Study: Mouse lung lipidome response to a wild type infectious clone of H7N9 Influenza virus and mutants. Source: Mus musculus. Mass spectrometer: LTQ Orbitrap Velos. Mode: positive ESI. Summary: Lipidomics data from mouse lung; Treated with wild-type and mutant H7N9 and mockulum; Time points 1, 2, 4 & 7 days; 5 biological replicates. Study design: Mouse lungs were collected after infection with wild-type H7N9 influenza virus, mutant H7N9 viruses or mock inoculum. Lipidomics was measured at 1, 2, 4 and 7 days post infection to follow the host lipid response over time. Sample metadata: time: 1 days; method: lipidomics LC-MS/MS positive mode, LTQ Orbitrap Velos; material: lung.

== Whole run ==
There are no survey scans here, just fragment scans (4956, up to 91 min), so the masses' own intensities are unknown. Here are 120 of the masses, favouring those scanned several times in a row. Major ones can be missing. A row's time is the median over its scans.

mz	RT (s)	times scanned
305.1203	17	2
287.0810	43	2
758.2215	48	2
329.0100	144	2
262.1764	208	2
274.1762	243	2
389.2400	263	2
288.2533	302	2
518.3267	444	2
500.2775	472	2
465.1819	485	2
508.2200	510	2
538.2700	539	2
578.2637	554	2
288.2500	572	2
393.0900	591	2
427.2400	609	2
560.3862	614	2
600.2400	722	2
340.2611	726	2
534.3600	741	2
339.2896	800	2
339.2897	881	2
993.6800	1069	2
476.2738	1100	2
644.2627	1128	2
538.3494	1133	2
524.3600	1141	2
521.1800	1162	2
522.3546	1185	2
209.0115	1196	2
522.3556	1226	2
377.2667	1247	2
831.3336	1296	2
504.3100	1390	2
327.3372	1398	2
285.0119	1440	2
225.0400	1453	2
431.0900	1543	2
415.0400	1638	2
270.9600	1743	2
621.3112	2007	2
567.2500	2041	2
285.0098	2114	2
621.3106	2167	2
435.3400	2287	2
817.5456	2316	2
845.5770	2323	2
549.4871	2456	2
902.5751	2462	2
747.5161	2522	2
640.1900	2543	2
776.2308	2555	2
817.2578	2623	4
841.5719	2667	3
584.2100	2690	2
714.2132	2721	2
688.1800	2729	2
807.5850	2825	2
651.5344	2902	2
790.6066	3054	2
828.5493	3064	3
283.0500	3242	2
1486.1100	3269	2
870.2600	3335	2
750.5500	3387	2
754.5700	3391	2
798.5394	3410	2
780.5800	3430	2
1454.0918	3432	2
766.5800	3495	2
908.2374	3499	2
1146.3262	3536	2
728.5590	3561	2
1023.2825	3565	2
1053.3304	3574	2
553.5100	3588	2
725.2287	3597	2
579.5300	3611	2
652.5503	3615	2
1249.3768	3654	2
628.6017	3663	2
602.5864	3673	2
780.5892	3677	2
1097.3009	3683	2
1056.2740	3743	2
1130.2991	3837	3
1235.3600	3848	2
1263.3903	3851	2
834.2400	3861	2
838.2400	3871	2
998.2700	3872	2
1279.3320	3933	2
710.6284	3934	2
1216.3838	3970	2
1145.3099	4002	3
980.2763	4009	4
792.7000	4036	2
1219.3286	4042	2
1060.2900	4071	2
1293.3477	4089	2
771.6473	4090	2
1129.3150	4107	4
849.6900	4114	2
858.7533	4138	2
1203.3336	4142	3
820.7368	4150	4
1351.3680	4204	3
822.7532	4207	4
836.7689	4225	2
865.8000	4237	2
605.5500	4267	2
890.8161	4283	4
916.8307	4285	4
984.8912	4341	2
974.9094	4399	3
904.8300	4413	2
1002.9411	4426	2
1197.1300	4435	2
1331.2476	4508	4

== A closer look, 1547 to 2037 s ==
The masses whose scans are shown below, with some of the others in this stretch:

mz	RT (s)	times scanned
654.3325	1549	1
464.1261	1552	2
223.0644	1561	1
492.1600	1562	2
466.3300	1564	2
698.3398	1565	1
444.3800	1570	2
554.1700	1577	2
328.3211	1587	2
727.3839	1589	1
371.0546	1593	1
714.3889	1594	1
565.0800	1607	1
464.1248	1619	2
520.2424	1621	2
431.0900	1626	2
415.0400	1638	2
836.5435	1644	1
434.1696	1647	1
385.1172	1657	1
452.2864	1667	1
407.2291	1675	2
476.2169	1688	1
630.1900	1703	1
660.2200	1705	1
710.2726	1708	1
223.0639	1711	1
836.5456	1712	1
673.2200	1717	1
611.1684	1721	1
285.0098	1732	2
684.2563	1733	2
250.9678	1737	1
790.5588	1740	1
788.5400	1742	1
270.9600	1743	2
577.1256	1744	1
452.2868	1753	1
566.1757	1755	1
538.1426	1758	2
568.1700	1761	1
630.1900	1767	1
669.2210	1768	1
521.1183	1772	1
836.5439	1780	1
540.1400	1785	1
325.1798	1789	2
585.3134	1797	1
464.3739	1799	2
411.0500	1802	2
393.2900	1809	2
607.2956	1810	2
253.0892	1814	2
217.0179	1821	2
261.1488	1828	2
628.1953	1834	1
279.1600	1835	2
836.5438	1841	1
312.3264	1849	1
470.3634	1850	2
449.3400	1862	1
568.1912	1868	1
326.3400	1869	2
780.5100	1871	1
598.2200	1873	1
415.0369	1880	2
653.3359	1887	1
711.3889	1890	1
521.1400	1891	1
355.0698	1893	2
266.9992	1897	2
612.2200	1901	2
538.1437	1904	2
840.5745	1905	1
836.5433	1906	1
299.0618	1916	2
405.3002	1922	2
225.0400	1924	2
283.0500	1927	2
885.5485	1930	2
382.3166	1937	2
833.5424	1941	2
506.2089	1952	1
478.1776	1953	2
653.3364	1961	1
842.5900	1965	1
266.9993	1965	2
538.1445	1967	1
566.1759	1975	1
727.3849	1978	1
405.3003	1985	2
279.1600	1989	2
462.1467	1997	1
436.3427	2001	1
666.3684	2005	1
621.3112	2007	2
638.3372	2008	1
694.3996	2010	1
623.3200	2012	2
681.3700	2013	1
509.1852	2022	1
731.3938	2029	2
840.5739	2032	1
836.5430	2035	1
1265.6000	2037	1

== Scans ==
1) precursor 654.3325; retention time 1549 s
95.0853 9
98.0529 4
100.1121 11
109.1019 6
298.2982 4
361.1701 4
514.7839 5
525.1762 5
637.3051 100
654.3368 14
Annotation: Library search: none. Tentative formulas, best first: C42H44N3O4+ 0.61. Under C42H44N3O4+: fragments: 637.3051 C42H41N2O4+, 361.1701 C26H21N2+, 109.1019 C8H13+, 100.1121 C6H14N+, 95.0853 C7H11+. Losses from the precursor: NH3 to 637.3051.

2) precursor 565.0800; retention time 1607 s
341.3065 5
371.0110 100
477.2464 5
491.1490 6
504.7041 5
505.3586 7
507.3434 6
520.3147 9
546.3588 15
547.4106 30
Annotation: Best ion formula, uncertain: C16H27N2O16P2+. This scan alone may not settle the call.

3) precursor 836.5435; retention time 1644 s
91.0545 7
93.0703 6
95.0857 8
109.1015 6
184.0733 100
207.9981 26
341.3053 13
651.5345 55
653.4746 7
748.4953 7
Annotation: phosphatidylserine; PS 40:6; C46H78NO10P; [M+H]+. Sum composition; the individual chains are not resolved.
Peak assignments:
  91.0545 C7H7+
  93.0703 C7H9+
  95.0857 C7H11+
  109.1015 C8H13+
  341.3053 C21H41O3+
  748.4953 C42H71NO8P+

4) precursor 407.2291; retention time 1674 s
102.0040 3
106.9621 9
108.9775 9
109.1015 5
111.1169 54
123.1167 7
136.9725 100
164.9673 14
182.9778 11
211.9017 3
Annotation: C20H39O4S2+; most likely C20H38O4S2 as [M+H]+. No structure assigned. Confidence 0.95.
Possible structures for C20H38O4S2 [M+H]+ (probability):
  CCCCC(CC)COC(=O)CSSCC(=O)OCC(CC)CCCC 0.13
  CC(C)CCCCCOC(=O)CSSCC(=O)OCCCCCC(C)C 0.12
  octyl 2-[(2-octoxy-2-oxoethyl)disulfanyl]acetate, CCCCCCCCOC(=O)CSSCC(=O)OCCCCCCCC 0.06
  something else 0.69
Peak assignments:
  106.9621 C2H3OS2+
  108.9775 C2H5OS2+
  109.1015 C8H13+
  111.1169 C8H15+
  123.1167 C9H15+
  136.9725 C3H5O2S2+
  164.9673 C4H5O3S2+
  182.9778 C4H7O4S2+

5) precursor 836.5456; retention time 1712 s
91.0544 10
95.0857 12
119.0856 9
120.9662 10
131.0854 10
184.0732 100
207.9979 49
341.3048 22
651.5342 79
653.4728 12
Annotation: [M+H]+ of PS 40:6, C46H78NO10P (rule-based lipid annotation). Sum composition; the individual chains are not resolved.
Peak assignments:
  91.0544 C7H7+
  95.0857 C7H11+
  119.0856 C9H11+
  131.0854 C10H11+
  341.3048 C21H41O3+

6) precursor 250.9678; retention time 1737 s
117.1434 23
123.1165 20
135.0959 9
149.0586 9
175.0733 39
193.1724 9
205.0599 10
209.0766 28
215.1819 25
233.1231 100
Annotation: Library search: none. Formula: undetermined.

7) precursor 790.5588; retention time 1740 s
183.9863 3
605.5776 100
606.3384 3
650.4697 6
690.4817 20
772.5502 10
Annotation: Best ion formula, uncertain: C42H81NO10P+. Confidence 0.72.
Peak assignments:
  772.5502 C42H79NO9P+

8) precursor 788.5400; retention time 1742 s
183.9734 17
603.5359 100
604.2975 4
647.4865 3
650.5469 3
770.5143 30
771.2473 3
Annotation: Fragments are those of a phosphatidylserine. Mass fits PS 36:2, C42H78NO10P, as [M+H]+. Sum composition; the individual chains are not resolved.
Peak assignments:
  603.5359 C39H71O4+

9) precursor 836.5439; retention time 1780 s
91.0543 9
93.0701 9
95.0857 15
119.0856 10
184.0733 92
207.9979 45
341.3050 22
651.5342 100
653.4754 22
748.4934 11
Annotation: Level 3: PS 40:6 | C46H78NO10P | [M+H]+. Only the total of carbons and double bonds is known.
Peak assignments:
  91.0543 C7H7+
  93.0701 C7H9+
  95.0857 C7H11+
  119.0856 C9H11+
  341.3050 C21H41O3+
  748.4934 C42H71NO8P+

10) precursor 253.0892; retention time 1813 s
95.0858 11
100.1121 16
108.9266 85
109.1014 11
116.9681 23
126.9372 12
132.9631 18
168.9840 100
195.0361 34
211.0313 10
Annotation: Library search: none. Formula: undetermined. Small ions: 109.1014 C8H13+, 95.0858 C7H11+.

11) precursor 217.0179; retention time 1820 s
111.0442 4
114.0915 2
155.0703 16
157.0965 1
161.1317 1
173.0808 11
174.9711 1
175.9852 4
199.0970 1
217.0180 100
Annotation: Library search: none. Formula: undetermined. Small ions: 111.0442 C6H7O2+.

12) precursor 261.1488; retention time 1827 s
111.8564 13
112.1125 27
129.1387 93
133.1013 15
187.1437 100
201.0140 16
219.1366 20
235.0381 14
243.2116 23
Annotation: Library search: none. Formula: undetermined. Small ions: 133.1013 C10H13+, 129.1387 C7H17N2+, 112.1125 C7H14N+.

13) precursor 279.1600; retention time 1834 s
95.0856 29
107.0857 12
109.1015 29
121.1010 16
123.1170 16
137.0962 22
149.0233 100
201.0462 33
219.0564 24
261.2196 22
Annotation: C16H23O4+; most likely C16H22O4 as [M+H]+. No structure assigned. Confidence 0.98. Likely class: Benzene and substituted derivatives.
Peak assignments:
  95.0856 C7H11+
  107.0857 C8H11+
  109.1015 C8H13+
  121.1010 C9H13+
  123.1170 C9H15+
  137.0962 C9H13O+
  149.0233 C8H5O3+

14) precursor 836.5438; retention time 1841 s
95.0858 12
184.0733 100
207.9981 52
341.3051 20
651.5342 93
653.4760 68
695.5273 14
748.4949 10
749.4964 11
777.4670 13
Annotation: Composition C46H79NO10P+; not identified further. Confidence 1.00. Likely class: Glycerophospholipids.
Peak assignments:
  95.0858 C7H11+
  184.0733 C5H15NO4P+
  341.3051 C21H41O3+
  695.5273 C44H71O6+
  748.4949 C42H71NO8P+
  777.4670 C43H70O10P+

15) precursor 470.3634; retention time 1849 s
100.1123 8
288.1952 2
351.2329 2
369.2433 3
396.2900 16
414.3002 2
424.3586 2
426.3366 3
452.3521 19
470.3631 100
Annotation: Composition C30H48NO3+; not identified further. Confidence 0.92.
Peak assignments:
  100.1123 C6H14N+
  288.1952 C18H26NO2+
  369.2433 C24H33O3+
  396.2900 C26H38NO2+
  414.3002 C26H40NO3+
  424.3586 C29H46NO+
  426.3366 C28H44NO2+
  452.3521 C30H46NO2+
  470.3631 C30H48NO3+ (precursor)

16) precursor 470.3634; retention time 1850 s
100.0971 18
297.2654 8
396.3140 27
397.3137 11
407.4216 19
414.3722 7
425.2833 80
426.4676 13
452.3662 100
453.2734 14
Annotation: Composition C30H48NO3+; not identified further. This scan alone may not settle the call. Some main peaks are unassigned, so the spectrum may be mixed.

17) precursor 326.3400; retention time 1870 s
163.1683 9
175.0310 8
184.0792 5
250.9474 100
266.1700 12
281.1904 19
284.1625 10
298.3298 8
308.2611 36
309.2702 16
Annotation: Best ion formula, uncertain: C21H44NO+. This scan alone may not settle the call. Some main peaks are unassigned, so the spectrum may be mixed.

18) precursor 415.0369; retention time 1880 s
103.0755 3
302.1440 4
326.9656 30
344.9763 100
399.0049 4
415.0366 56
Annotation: Likely inorganic or metal-containing ion. Confidence 0.80.

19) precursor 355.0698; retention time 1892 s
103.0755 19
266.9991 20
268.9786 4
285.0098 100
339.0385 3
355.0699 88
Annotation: Likely siloxane background ion. Confidence 0.95.

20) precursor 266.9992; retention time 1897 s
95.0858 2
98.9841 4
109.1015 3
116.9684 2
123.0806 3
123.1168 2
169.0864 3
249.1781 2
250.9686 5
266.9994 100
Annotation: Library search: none. Formula: undetermined.

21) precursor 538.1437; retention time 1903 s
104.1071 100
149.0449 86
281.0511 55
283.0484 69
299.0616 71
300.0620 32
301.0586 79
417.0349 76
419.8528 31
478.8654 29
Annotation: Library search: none. Formula: undetermined. Small ions: 104.1071 C5H14NO+. Often a marker: 104.1071 (choline); isomers are possible.

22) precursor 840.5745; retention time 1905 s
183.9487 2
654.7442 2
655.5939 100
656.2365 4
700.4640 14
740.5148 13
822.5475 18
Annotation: Best ion formula, uncertain: C46H83NO10P+. Confidence 0.72. Likely class: Glycerophospholipids.
Peak assignments:
  700.4640 C38H69O9P+•
  740.5148 C45H73O6P+•

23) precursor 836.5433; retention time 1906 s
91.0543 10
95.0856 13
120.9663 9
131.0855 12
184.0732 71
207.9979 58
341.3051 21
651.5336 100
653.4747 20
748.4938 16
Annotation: PS 40:6, C46H78NO10P, [M+H]+; phosphatidylserine by its class-specific fragments. Only the total of carbons and double bonds is known.
Peak assignments:
  91.0543 C7H7+
  95.0856 C7H11+
  131.0855 C10H11+
  341.3051 C21H41O3+
  748.4938 C42H71NO8P+

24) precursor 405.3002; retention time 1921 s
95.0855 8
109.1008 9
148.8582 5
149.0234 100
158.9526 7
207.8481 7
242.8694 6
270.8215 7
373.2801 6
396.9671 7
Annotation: Best ion formula, uncertain: C25H41O4+. This scan alone may not settle the call. Confidence 0.78.
Peak assignments:
  95.0855 C7H11+
  109.1008 C8H13+
  149.0234 C8H5O3+

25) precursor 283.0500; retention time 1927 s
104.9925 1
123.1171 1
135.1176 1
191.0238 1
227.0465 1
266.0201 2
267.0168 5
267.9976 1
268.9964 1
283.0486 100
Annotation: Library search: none. Formula: undetermined.

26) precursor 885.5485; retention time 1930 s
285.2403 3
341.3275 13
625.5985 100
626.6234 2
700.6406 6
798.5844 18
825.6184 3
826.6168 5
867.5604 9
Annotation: Best ion formula, uncertain: C47H82O13P+. This scan alone may not settle the call. Some main peaks are unassigned, so the spectrum may be mixed.

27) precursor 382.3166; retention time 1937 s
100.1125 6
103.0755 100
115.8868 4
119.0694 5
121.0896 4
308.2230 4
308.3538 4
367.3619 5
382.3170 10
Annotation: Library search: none. Formula: undetermined. Small ions: 103.0755 C5H11O2+, 100.1125 C6H14N+.

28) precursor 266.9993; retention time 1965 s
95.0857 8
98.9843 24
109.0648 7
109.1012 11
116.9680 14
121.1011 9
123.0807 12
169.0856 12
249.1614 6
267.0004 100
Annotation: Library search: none. Formula: undetermined.

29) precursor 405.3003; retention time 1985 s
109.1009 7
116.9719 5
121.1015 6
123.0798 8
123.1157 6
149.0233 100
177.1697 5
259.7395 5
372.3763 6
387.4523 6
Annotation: Best ion formula, uncertain: C25H41O4+. This scan alone may not settle the call. Confidence 0.82.
Possible structures for C25H40O4 [M+H]+ (probability):
  2-(5-ethyl-13-methyltetradecan-7-yl)oxycarbonylbenzoic acid, CCCCC(CC)CC(CCCCCC(C)C)OC(=O)c1ccccc1C(=O)O 0.09
  2-(3,14-dimethylpentadecan-4-yloxycarbonyl)benzoic acid, CCC(C)C(CCCCCCCCCC(C)C)OC(=O)c1ccccc1C(=O)O 0.06
  2-(3-methylhexadecan-4-yloxycarbonyl)benzoic acid, CCCCCCCCCCCCC(OC(=O)c1ccccc1C(=O)O)C(C)CC 0.04
  2-(2,14-dimethylpentadecan-8-yloxycarbonyl)benzoic acid, CC(C)CCCCCC(CCCCCC(C)C)OC(=O)c1ccccc1C(=O)O 0.03
  2-(2,14-dimethylpentadecan-4-yloxycarbonyl)benzoic acid, CC(C)CCCCCCCCCC(CC(C)C)OC(=O)c1ccccc1C(=O)O 0.03
  something else 0.75
Peak assignments:
  109.1009 C8H13+
  121.1015 C9H13+
  123.0798 C8H11O+
  149.0233 C8H5O3+

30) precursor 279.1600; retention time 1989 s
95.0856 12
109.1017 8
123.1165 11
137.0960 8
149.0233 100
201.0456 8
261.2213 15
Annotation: C16H23O4+; most likely C16H22O4 as [M+H]+. No structure assigned. Confidence 0.97. Likely class: Benzene and substituted derivatives.
Peak assignments:
  95.0856 C7H11+
  109.1017 C8H13+
  123.1165 C9H15+
  137.0960 C9H13O+
  149.0233 C8H5O3+

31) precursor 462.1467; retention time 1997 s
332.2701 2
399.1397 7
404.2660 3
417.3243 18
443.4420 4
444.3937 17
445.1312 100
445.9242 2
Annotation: Likely siloxane background ion. This scan alone may not settle the call. Confidence 0.93.

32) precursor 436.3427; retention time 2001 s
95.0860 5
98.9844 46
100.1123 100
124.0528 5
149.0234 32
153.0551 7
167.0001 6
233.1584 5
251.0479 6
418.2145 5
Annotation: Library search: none. Formula: undetermined. Small ions: 153.0551 C8H9O3+, 100.1123 C6H14N+, 95.0860 C7H11+.

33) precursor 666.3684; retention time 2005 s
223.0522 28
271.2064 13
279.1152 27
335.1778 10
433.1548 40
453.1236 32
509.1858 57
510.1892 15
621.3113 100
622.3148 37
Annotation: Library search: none. Formula: undetermined. Losses from the precursor: C2H7N to 621.3113.

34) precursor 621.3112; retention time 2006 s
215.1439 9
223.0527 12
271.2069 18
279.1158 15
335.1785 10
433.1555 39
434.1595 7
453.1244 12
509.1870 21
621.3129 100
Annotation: C33H51O7P2+; most likely C33H50O7P2 as [M+H]+. No structure assigned. Confidence 0.94. Likely class: Benzene and substituted derivatives.
Peak assignments:
  215.1439 C15H19O+
  223.0527 C11H12O3P+
  271.2069 C19H27O+
  433.1555 C19H31O7P2+
  453.1244 C21H27O7P2+
  509.1870 C25H35O7P2+
  621.3129 C33H51O7P2+ (precursor)

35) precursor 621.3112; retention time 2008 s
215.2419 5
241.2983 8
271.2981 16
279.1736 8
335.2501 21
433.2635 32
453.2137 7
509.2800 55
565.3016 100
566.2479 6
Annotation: Composition C33H51O7P2+; not identified further. This scan alone may not settle the call.

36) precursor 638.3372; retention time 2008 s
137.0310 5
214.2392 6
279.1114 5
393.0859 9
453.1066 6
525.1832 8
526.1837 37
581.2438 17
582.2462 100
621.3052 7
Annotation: Appears at about the same time as scan 34, and the two masses fit one molecule, C33H50O7P2, as [M+H]+ there and [M+NH4]+ here. That would make the ion C33H54NO7P2+.

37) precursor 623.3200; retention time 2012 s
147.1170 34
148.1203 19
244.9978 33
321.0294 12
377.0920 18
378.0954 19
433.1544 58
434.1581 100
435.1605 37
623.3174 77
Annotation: Best ion formula, uncertain: C33H51O7P2+. What was isolated is the M+2 isotope of that ion.

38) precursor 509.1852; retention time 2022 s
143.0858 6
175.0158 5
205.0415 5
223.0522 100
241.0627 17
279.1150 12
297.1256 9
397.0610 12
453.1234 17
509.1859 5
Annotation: Likely metal adduct ion. Confidence 0.66.

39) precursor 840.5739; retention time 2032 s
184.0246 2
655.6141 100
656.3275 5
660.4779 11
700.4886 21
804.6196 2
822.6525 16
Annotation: Best ion formula, uncertain: C46H83NO10P+.

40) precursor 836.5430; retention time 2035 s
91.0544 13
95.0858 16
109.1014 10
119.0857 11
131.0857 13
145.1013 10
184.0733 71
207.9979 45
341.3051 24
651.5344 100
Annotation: [M+H]+ of PS 40:6, C46H78NO10P (rule-based lipid annotation).
Peak assignments:
  91.0544 C7H7+
  95.0858 C7H11+
  109.1014 C8H13+
  119.0857 C9H11+
  131.0857 C10H11+
  145.1013 C11H13+
  341.3051 C21H41O3+

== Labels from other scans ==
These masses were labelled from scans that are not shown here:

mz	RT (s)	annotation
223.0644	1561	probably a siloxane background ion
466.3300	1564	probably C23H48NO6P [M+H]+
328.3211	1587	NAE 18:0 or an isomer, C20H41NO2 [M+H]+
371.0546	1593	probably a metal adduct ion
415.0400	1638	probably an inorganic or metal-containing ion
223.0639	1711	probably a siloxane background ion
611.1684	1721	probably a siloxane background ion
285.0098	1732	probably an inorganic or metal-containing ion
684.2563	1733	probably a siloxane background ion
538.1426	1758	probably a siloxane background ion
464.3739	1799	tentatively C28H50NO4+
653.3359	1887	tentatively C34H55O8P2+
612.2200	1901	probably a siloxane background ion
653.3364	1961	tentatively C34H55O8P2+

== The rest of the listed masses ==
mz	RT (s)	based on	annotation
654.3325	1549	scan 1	no label
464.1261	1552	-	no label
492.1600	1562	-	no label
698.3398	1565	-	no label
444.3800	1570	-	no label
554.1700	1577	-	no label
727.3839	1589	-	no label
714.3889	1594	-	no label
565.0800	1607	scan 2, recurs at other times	tentatively C16H27N2O16P2+ (perhaps background, or a peak's tail)
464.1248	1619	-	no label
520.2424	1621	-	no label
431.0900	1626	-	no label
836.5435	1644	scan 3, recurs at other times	PS 40:6, C46H78NO10P [M+H]+ (perhaps background, or a peak's tail)
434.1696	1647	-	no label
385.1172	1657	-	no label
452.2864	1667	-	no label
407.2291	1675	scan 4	probably C20H38O4S2 [M+H]+
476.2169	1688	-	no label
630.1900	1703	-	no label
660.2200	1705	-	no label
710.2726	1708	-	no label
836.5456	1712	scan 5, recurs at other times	PS 40:6, C46H78NO10P [M+H]+ (perhaps background, or a peak's tail)
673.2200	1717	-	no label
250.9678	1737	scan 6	no label
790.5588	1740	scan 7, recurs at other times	tentatively C42H81NO10P+ (perhaps background, or a peak's tail)
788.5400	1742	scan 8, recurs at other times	PS 36:2, C42H78NO10P [M+H]+ (perhaps background, or a peak's tail)
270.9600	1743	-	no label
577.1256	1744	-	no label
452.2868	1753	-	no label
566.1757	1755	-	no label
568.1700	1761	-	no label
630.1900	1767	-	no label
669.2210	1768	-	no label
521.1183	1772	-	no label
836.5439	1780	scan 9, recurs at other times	PS 40:6, C46H78NO10P [M+H]+ (perhaps background, or a peak's tail)
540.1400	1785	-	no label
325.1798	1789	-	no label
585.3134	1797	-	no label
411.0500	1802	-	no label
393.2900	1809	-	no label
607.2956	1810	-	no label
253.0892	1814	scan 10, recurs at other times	no label (perhaps background, or a peak's tail)
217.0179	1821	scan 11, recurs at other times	no label (perhaps background, or a peak's tail)
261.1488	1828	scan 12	no label
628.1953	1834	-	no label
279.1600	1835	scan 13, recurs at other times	probably C16H22O4 [M+H]+ (perhaps background, or a peak's tail)
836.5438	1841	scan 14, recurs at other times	C46H79NO10P+ (perhaps background, or a peak's tail)
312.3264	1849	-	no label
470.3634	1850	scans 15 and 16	C30H48NO3+
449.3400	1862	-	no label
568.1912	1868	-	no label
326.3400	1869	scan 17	tentatively C21H44NO+ (the spectrum may be mixed)
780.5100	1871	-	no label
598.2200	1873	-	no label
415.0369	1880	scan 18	probably an inorganic or metal-containing ion
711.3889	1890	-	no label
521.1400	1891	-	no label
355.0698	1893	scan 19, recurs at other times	probably a siloxane background ion (perhaps background, or a peak's tail)
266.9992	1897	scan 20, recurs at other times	no label (perhaps background, or a peak's tail)
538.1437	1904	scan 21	no label
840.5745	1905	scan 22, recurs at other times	tentatively C46H83NO10P+ (perhaps background, or a peak's tail)
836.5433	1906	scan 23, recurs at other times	PS 40:6, C46H78NO10P [M+H]+ (perhaps background, or a peak's tail)
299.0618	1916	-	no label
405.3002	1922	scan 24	tentatively C25H41O4+
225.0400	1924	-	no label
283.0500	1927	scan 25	no label
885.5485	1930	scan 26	tentatively C47H82O13P+ (the spectrum may be mixed)
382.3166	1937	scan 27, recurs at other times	no label (perhaps background, or a peak's tail)
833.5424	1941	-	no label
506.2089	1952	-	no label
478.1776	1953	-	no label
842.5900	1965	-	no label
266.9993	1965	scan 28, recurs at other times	no label (perhaps background, or a peak's tail)
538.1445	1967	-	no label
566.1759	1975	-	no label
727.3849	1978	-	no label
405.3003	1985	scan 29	tentatively C25H41O4+
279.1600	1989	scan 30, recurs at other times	probably C16H22O4 [M+H]+ (perhaps background, or a peak's tail)
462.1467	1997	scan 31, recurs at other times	probably a siloxane background ion (perhaps background, or a peak's tail)
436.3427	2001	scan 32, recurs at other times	no label (perhaps background, or a peak's tail)
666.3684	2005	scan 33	no label
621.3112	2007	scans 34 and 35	probably C33H50O7P2 [M+H]+
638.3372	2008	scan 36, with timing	probably [M+NH4]+ of the molecule that gives 621.3112 (C33H50O7P2)
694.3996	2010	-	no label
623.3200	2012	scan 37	perhaps an isotope peak of C33H51O7P2+
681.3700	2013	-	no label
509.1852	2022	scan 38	probably a metal adduct ion
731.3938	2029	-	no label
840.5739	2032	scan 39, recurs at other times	tentatively C46H83NO10P+ (perhaps background, or a peak's tail)
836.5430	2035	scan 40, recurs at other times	PS 40:6, C46H78NO10P [M+H]+ (perhaps background, or a peak's tail)
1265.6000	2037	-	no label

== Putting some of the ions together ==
- At 2007 s, 2 masses probably come from one molecule, C33H50O7P2: 621.3112 [M+H]+ and 638.3372 [M+NH4]+.